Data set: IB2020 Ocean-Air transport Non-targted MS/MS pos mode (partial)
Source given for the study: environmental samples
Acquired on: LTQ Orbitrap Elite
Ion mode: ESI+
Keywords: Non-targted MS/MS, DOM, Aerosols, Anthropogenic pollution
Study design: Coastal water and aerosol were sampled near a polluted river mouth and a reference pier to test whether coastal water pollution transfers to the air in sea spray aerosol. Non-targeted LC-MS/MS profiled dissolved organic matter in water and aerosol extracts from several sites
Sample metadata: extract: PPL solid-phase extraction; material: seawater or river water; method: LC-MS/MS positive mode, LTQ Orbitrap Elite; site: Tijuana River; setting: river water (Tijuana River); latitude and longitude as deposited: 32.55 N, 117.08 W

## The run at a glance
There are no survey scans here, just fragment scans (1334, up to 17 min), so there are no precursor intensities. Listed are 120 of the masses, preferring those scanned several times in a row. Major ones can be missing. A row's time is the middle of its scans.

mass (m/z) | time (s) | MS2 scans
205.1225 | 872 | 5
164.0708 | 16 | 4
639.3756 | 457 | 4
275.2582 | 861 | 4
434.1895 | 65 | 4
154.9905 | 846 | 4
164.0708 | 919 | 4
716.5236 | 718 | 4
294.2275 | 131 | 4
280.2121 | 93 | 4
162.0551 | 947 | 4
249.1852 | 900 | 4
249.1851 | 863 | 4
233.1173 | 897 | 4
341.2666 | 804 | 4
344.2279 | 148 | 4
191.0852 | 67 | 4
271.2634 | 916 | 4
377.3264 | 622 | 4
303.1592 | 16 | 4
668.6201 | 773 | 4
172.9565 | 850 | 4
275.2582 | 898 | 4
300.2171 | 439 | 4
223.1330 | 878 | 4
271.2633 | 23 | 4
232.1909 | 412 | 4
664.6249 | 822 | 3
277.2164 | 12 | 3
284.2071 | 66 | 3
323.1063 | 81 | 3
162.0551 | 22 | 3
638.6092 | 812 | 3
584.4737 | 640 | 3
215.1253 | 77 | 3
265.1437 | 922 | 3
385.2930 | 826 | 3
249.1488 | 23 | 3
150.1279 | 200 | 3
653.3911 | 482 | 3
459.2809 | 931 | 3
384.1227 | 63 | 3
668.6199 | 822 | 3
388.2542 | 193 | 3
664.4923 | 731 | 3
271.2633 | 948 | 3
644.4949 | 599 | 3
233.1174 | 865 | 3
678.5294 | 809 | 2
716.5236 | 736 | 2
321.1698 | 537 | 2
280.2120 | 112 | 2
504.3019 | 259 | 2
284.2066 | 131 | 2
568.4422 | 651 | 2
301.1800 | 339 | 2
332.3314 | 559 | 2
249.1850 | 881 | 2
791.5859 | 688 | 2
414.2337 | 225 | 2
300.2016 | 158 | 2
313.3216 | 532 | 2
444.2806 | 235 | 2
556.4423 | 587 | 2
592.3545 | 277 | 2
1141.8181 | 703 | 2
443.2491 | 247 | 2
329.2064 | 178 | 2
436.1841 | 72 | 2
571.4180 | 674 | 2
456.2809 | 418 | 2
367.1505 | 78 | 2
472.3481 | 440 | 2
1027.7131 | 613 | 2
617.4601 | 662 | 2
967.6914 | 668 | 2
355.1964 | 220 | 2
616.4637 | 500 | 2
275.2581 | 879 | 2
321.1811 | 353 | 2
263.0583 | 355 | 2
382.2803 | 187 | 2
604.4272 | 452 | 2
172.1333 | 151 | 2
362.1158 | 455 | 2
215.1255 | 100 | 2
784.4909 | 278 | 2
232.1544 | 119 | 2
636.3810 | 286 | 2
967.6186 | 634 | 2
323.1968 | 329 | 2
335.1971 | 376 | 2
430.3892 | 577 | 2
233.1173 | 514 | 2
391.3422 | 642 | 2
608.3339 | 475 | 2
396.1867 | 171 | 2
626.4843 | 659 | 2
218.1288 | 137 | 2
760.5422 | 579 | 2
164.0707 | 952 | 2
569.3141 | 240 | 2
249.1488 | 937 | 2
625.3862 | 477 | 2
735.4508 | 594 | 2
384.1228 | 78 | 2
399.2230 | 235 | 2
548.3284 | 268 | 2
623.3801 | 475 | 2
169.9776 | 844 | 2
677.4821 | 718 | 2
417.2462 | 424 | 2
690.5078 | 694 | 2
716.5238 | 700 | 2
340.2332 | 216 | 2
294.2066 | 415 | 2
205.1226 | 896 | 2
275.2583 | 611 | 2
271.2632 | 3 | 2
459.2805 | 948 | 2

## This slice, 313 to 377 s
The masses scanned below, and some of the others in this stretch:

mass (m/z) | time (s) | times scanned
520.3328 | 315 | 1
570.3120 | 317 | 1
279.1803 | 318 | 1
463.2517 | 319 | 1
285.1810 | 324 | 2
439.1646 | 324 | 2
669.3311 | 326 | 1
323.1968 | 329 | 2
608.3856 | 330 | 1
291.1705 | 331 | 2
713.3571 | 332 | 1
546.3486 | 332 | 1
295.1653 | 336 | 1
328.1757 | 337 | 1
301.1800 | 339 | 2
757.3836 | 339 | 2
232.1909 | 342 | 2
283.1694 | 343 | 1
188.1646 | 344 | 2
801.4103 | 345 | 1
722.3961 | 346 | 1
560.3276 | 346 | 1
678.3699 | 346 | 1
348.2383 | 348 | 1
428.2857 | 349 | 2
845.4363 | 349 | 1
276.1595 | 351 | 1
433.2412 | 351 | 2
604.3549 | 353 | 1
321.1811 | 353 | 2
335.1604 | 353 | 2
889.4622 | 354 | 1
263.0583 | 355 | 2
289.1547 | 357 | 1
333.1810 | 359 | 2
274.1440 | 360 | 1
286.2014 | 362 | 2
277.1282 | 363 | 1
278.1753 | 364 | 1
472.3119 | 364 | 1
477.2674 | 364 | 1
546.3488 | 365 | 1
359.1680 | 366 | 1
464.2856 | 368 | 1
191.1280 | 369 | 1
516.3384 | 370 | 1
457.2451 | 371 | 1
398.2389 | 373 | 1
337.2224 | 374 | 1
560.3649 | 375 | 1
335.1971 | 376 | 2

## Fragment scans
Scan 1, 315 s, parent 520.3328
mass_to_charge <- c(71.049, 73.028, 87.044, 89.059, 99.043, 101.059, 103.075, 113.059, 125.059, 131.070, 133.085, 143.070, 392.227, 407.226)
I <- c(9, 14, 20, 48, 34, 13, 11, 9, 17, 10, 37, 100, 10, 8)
C22H50NO12+; most likely C22H46O12 as [M+NH4]+. No structure assigned.
Structure candidates for C22H46O12 [M+NH4]+, most likely first: 0.10 undecaethylene glycol, OCCOCCOCCOCCOCCOCCOCCOCCOCCOCCOCCO; 0.90 something else
Assigned peaks: 71.049 C4H7O+; 73.028 C3H5O2+; 87.044 C4H7O2+; 89.059 C4H9O2+; 99.043 C5H7O2+; 101.059 C5H9O2+; 103.075 C5H11O2+; 113.059 C6H9O2+; 125.059 C7H9O2+; 131.070 C6H11O3+; 133.085 C6H13O3+; 143.070 C7H11O3+; 407.226 C19H35O9+

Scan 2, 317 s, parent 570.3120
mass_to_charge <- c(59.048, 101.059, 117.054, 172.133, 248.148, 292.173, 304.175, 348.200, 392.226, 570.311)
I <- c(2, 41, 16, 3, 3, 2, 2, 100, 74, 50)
Small ions: 117.054 C5H9O3+, 101.059 C5H9O2+. No formula scored well. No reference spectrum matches.

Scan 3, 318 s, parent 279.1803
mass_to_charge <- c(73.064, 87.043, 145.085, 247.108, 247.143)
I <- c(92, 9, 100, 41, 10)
C13H27O6+; most likely C13H26O6 as [M+H]+. No structure assigned. A better scan would help confirm this.
Assigned peaks: 73.064 C4H9O+; 87.043 C4H7O2+; 145.085 C7H13O3+

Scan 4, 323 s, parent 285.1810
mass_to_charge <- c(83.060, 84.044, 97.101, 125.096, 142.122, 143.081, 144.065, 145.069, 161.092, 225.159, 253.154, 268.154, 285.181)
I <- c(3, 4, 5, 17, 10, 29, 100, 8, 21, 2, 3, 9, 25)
C14H25N2O4+; most likely C14H24N2O4 as [M+H]+. No structure assigned. Class: Carboxylic acids and derivatives.
Structure candidates, most likely first: 0.15 CCCCCC=CC(=O)NC(CCC(N)=O)C(=O)OC as [M+H]+ (in silico); 0.05 CCCCCC(O)CC(=O)NC(CCC(N)=O)C(=O)OC as [M+H-H2O]+ (in silico); 0.80 something else
Assigned peaks: 97.101 C7H13+; 125.096 C8H13O+; 142.122 C8H16NO+; 143.081 C6H11N2O2+; 144.065 C6H10NO3+; 161.092 C6H13N2O3+; 268.154 C14H22NO4+ (NH3 lost); 285.181 precursor

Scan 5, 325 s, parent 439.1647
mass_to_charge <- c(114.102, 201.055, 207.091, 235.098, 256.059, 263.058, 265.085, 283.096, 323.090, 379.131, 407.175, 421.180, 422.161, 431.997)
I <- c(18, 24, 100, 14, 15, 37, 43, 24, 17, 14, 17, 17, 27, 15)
Ion formula probably C22H24ClN6O2+.
Structure candidates for C22H23ClN6O2 [M+H]+, most likely first: 0.23 CC(O)CCc1nc(Cl)c(CO)n1Cc1ccc(-c2ccccc2-c2nn[nH]n2)cc1; 0.20 CCCC(O)c1nc(Cl)c(CO)n1Cc1ccc(-c2ccccc2-c2nn[nH]n2)cc1; 0.57 something else
Assigned peaks: 114.102 C5H12N3+; 201.055 C9H12ClNO2+•; 207.091 C14H11N2+; 256.059 C9H11ClN5O2+; 263.058 C13H12ClN2O2+; 265.085 C12H14ClN4O+; 379.131 C21H20ClN4O+ (CH4N2O lost); 422.161 C22H23ClN6O+•

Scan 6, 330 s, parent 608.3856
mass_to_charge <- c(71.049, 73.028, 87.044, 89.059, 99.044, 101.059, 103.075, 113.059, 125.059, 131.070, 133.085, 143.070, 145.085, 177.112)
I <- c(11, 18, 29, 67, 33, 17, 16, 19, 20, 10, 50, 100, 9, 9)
[M+NH4]+ of C26H54O14; a weak lead is HO-PEG13-OH, OCCOCCOCCOCCOCCOCCOCCOCCOCCOCCOCCOCCOCCO or something close to it.
Structure candidates for C26H54O14 [M+NH4]+, most likely first: 0.17 HO-PEG13-OH, OCCOCCOCCOCCOCCOCCOCCOCCOCCOCCOCCOCCOCCO; 0.83 something else
Assigned peaks: 71.049 C4H7O+; 73.028 C3H5O2+; 87.044 C4H7O2+; 89.059 C4H9O2+; 99.044 C5H7O2+; 101.059 C5H9O2+; 103.075 C5H11O2+; 113.059 C6H9O2+; 125.059 C7H9O2+; 131.070 C6H11O3+; 133.085 C6H13O3+; 143.070 C7H11O3+; 145.085 C7H13O3+; 177.112 C8H17O4+

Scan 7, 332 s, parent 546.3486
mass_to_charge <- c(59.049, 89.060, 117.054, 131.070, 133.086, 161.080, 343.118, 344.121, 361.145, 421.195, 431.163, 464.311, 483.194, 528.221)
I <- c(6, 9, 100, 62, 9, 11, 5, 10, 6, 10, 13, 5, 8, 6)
C24H52NO12+; most likely C24H48O12 as [M+NH4]+. No structure assigned. A better scan would help confirm this.
Structure candidates for C24H48O12 [M+NH4]+, most likely first: 0.30 CC(C)C(=O)OCCOCCOCCOCCOCCOCCOCCOCCOCCOCCO; 0.08 CCCC(=O)OCCOCCOCCOCCOCCOCCOCCOCCOCCOCCO (in silico); 0.04 C=COCCOCCOCCOCCOCCOCCOCCOCCOCCOCCOCCO; 0.58 something else
Assigned peaks: 59.049 C3H7O+; 89.060 C4H9O2+; 117.054 C5H9O3+; 131.070 C6H11O3+; 133.086 C6H13O3+; 161.080 C7H13O4+

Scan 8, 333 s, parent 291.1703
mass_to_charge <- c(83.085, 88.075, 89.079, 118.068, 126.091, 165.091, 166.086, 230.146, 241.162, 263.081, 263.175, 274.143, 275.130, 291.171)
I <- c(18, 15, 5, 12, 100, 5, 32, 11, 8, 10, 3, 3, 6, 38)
Ion formula probably C16H23N2O3+.
Assigned peaks: 83.085 C6H11+; 88.075 C4H10NO+; 126.091 C7H12NO+; 165.091 C10H13O2+; 166.086 C9H12NO2+; 291.171 precursor

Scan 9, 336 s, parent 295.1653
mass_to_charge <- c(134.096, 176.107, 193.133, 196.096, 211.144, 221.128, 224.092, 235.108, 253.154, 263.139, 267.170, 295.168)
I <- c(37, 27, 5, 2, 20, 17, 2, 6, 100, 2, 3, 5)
Ion formula probably C15H23N2O4+.
Assigned peaks: 134.096 C9H12N+; 176.107 C11H14NO+; 193.133 C11H17N2O+; 211.144 C11H19N2O2+ (C4H4O2 lost); 221.128 C12H17N2O2+ (C3H6O2 lost); 253.154 C13H21N2O3+ (C2H2O lost)

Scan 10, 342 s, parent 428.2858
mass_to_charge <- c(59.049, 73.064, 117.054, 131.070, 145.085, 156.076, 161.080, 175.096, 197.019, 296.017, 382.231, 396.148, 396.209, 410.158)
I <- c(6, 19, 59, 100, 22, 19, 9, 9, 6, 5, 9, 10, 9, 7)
Ion formula probably C19H42NO9+.
Assigned peaks: 59.049 C3H7O+; 73.064 C4H9O+; 117.054 C5H9O3+; 131.070 C6H11O3+; 145.085 C7H13O3+; 161.080 C7H13O4+; 175.096 C8H15O4+

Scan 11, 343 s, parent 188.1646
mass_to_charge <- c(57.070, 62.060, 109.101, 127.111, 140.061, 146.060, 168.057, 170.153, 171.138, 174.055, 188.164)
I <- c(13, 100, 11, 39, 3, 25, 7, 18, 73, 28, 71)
Ion formula C10H22NO2+; adduct and structure open. Class: Organonitrogen compounds.
Assigned peaks: 57.070 C4H9+; 62.060 C2H8NO+; 109.101 C8H13+; 127.111 C8H15O+ (C2H7NO lost); 170.153 C10H20NO+ (H2O lost); 171.138 C10H19O2+ (NH3 lost); 188.164 precursor

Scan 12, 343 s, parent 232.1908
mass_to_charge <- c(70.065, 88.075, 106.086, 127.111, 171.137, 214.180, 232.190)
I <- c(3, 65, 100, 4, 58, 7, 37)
[M+H]+ of C12H25NO3, probably N,N-bis(2-hydroxyethyl)octanamide, CCCCCCCC(=O)N(CCO)CCO. Class: Fatty Acyls.
Structure candidates for C12H25NO3 [M+H]+, most likely first: 0.78 N,N-bis(2-hydroxyethyl)octanamide, CCCCCCCC(=O)N(CCO)CCO; 0.22 something else
Assigned peaks: 88.075 C4H10NO+; 106.086 C4H12NO2+ from *N(CCO)CCO; 171.137 C10H19O2+ (C2H7NO lost); 214.180 C12H24NO2+ (H2O lost); 232.190 precursor

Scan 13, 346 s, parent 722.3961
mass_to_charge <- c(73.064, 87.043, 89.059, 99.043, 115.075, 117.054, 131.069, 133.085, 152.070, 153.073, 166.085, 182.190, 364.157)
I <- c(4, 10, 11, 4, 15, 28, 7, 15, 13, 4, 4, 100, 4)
Ion formula probably C34H60NO15+.
Assigned peaks: 73.064 C4H9O+; 87.043 C4H7O2+; 89.059 C4H9O2+; 115.075 C6H11O2+; 117.054 C5H9O3+; 131.069 C6H11O3+; 133.085 C6H13O3+; 152.070 C8H10NO2+; 182.190 C12H24N+

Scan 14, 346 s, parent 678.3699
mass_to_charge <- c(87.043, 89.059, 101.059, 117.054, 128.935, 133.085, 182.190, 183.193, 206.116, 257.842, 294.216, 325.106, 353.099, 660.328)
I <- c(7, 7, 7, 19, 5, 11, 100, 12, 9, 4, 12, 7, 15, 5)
Ion formula probably C32H56NO14+.
Assigned peaks: 87.043 C4H7O2+; 89.059 C4H9O2+; 101.059 C5H9O2+; 117.054 C5H9O3+; 133.085 C6H13O3+; 182.190 C12H24N+; 206.116 C12H16NO2+; 325.106 C19H17O5+

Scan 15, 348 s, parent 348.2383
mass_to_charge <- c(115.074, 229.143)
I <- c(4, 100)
Ion formula probably C17H34NO6+. This ion alone may not settle the call.
Assigned peaks: 115.074 C6H11O2+; 229.143 C12H21O4+

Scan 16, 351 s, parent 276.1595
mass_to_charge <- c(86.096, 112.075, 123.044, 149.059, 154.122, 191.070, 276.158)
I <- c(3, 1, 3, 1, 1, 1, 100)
C16H22NO3+; most likely C16H21NO3 as [M+H]+. No structure assigned.
Structure candidates for C16H21NO3 [M+H]+, most likely first: 0.15 O=C(C=CCCc1ccc(O)c(O)c1)N1CCCCC1 (in silico); 0.85 something else
Assigned peaks: 86.096 C5H12N+; 112.075 C6H10NO+; 123.044 C7H7O2+; 149.059 C9H9O2+; 154.122 C9H16NO+; 276.158 precursor

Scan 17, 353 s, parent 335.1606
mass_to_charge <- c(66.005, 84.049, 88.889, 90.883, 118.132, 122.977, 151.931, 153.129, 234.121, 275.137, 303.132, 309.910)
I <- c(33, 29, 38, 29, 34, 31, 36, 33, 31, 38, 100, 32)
C17H23N2O5+; most likely C17H22N2O5 as [M+H]+. No structure assigned.

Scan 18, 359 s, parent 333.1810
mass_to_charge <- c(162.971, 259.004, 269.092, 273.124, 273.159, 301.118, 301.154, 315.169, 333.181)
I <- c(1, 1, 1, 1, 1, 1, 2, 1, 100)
C18H25N2O4+; most likely C18H24N2O4 as [M+H]+. No structure assigned.

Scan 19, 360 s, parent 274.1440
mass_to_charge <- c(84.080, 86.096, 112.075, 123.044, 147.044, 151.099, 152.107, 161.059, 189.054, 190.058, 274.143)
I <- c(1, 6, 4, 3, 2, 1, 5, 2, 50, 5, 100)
Tentatively O=C(C=CC=Cc1ccc(O)c(O)c1)N1CCCCC1 (C16H19NO3, [M+H]+). Class: Piperidines.
Structure candidates for C16H19NO3 [M+H]+, most likely first: 0.66 O=C(C=CC=Cc1ccc(O)c(O)c1)N1CCCCC1; 0.34 something else
Assigned peaks: 86.096 C5H12N+; 112.075 C6H10NO+; 123.044 C7H7O2+; 152.107 C9H14NO+; 161.059 C10H9O2+; 189.054 C11H9O3+ (C5H11N lost); 274.143 precursor

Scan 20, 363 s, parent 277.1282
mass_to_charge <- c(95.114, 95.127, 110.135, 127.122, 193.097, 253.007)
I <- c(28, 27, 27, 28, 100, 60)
Ion formula C12H21O7+; adduct and structure open. A better scan would help confirm this.

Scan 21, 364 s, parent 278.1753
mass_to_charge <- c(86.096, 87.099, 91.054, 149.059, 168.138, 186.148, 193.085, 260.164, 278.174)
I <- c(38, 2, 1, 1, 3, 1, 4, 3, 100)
[M+H]+ of C16H23NO3, probably O=C(CCCCc1ccc(O)c(O)c1)N1CCCCC1. Class: Piperidines.
Structure candidates for C16H23NO3 [M+H]+, most likely first: 0.79 O=C(CCCCc1ccc(O)c(O)c1)N1CCCCC1; 0.21 something else
Assigned peaks: 86.096 C5H12N+ from *N1CCCCC1; 168.138 C10H18NO+ from *CCCCC(=O)N1CCCCC1; 193.085 C11H13O3+ from *C(=O)CCCCc1ccc(O)c(O)c1; 260.164 C16H22NO2+ (H2O lost); 278.174 precursor

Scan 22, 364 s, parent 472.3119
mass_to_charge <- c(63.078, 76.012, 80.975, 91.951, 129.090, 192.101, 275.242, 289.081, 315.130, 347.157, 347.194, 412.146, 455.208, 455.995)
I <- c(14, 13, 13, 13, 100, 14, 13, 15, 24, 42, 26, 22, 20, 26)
Ion formula C21H46NO10+; adduct and structure open. A better scan would help confirm this.

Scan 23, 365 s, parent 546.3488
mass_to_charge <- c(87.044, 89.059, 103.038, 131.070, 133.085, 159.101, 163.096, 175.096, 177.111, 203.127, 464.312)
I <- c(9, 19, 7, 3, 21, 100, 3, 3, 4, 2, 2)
C24H52NO12+; most likely C24H48O12 as [M+NH4]+. No structure assigned. Class: Carboxylic acids and derivatives.
Structure candidates for C24H48O12 [M+NH4]+, most likely first: 0.10 CCCCOC(=O)COCCOCCOCCOCCOCCOCCOCCOCCOCCO (in silico); 0.90 something else
Assigned peaks: 87.044 C4H7O2+; 89.059 C4H9O2+; 103.038 C4H7O3+; 133.085 C6H13O3+; 159.101 C8H15O3+; 177.111 C8H17O4+

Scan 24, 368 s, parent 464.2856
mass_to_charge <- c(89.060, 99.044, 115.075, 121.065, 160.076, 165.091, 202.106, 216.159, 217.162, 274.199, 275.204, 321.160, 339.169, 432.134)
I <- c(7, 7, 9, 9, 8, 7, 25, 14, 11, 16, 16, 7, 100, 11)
Ion formula C22H42NO9+; adduct and structure open. A better scan would help confirm this.

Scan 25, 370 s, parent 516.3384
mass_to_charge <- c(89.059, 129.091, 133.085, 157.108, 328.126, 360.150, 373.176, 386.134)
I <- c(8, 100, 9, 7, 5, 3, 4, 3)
C23H50NO11+; most likely C23H46O11 as [M+NH4]+. No structure assigned.
Assigned peaks: 89.059 C4H9O2+; 129.091 C7H13O2+; 133.085 C6H13O3+

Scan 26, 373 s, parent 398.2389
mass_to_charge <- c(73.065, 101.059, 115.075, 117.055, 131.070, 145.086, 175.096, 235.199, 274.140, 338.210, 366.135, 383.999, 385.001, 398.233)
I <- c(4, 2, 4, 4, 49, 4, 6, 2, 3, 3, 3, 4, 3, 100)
Small ions: 131.070 C6H11O3+, 117.055 C5H9O3+, 115.075 C6H11O2+, 73.065 C4H9O+. Ranked ion formulas (unconfirmed): C17H36NO9+ 0.23. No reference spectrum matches.

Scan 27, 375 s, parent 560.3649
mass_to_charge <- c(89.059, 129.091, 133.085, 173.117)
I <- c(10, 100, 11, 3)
C25H54NO12+; most likely C25H50O12 as [M+NH4]+. No structure assigned.
Structure candidates for C25H50O12 [M+NH4]+, most likely first: 0.19 CCC(C)C(=O)OCCOCCOCCOCCOCCOCCOCCOCCOCCOCCO; 0.07 CCCCC(=O)OCCOCCOCCOCCOCCOCCOCCOCCOCCOCCO (in silico); 0.05 CC(C)CC(=O)OCCOCCOCCOCCOCCOCCOCCOCCOCCOCCO (in silico); 0.69 something else
Assigned peaks: 89.059 C4H9O2+; 129.091 C7H13O2+; 133.085 C6H13O3+

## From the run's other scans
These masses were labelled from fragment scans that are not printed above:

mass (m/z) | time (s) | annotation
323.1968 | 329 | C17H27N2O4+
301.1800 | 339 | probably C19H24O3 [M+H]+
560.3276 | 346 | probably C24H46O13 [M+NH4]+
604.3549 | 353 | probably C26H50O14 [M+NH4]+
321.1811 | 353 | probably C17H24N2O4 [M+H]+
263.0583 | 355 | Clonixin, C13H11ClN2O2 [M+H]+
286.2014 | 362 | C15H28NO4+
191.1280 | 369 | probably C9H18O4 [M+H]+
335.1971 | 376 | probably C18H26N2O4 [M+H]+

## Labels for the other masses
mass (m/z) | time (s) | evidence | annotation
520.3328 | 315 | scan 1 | probably C22H46O12 [M+NH4]+
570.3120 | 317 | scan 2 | no label
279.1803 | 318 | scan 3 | probably C13H26O6 [M+H]+
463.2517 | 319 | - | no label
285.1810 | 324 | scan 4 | probably C14H24N2O4 [M+H]+
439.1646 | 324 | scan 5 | tentatively C22H24ClN6O2+
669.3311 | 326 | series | probably an ethoxylated polymer, in a series 44.026 Da apart in neutral mass
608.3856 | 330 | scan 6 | tentatively HO-PEG13-OH or an isomer, C26H54O14 [M+NH4]+, usually a lab contaminant
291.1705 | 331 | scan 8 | tentatively C16H23N2O3+
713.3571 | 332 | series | probably an ethoxylated polymer, in a series 44.026 Da apart in neutral mass
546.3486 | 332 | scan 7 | probably C24H48O12 [M+NH4]+
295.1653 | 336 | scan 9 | tentatively C15H23N2O4+
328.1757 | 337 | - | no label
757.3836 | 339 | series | probably an ethoxylated polymer, in a series 44.026 Da apart in neutral mass
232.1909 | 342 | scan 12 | likely N,N-bis(2-hydroxyethyl)octanamide, C12H25NO3 [M+H]+, usually a lab contaminant
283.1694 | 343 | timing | probably [M+H-H2O]+ of the molecule that gives 301.1800 (C19H24O3)
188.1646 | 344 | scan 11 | C10H22NO2+
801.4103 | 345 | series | probably an ethoxylated polymer, in a series 44.026 Da apart in neutral mass
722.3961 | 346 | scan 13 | tentatively C34H60NO15+
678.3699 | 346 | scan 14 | tentatively C32H56NO14+
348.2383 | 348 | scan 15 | tentatively C17H34NO6+
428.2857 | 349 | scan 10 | tentatively C19H42NO9+, in a PEG-type series, so probably a contaminant
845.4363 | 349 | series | probably an ethoxylated polymer, in a series 44.026 Da apart in neutral mass
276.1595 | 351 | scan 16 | probably C16H21NO3 [M+H]+
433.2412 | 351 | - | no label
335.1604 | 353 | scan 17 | probably C17H22N2O5 [M+H]+
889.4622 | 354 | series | probably an ethoxylated polymer, in a series 44.026 Da apart in neutral mass
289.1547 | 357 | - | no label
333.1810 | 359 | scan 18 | probably C18H24N2O4 [M+H]+
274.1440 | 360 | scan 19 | tentatively O=C(C=CC=Cc1ccc(O)c(O)c1)N1CCCCC1, C16H19NO3 [M+H]+
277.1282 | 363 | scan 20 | probably C12H21O7+
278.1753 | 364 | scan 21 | likely O=C(CCCCc1ccc(O)c(O)c1)N1CCCCC1, C16H23NO3 [M+H]+
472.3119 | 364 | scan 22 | probably C21H46NO10+, in a PEG-type series, so probably a contaminant
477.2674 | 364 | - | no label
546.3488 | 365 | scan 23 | probably C24H48O12 [M+NH4]+
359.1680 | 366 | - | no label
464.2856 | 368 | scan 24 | probably C22H42NO9+
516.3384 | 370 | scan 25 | probably C23H46O11 [M+NH4]+, in a PEG-type series, so probably a contaminant
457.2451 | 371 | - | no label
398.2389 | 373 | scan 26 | no label
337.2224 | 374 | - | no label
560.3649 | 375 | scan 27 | probably C25H50O12 [M+NH4]+, in a PEG-type series, so probably a contaminant

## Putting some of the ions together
- At 339 s, 2 masses probably come from one molecule, C19H24O3: 301.1800 [M+H]+ and 283.1694 [M+H-H2O]+.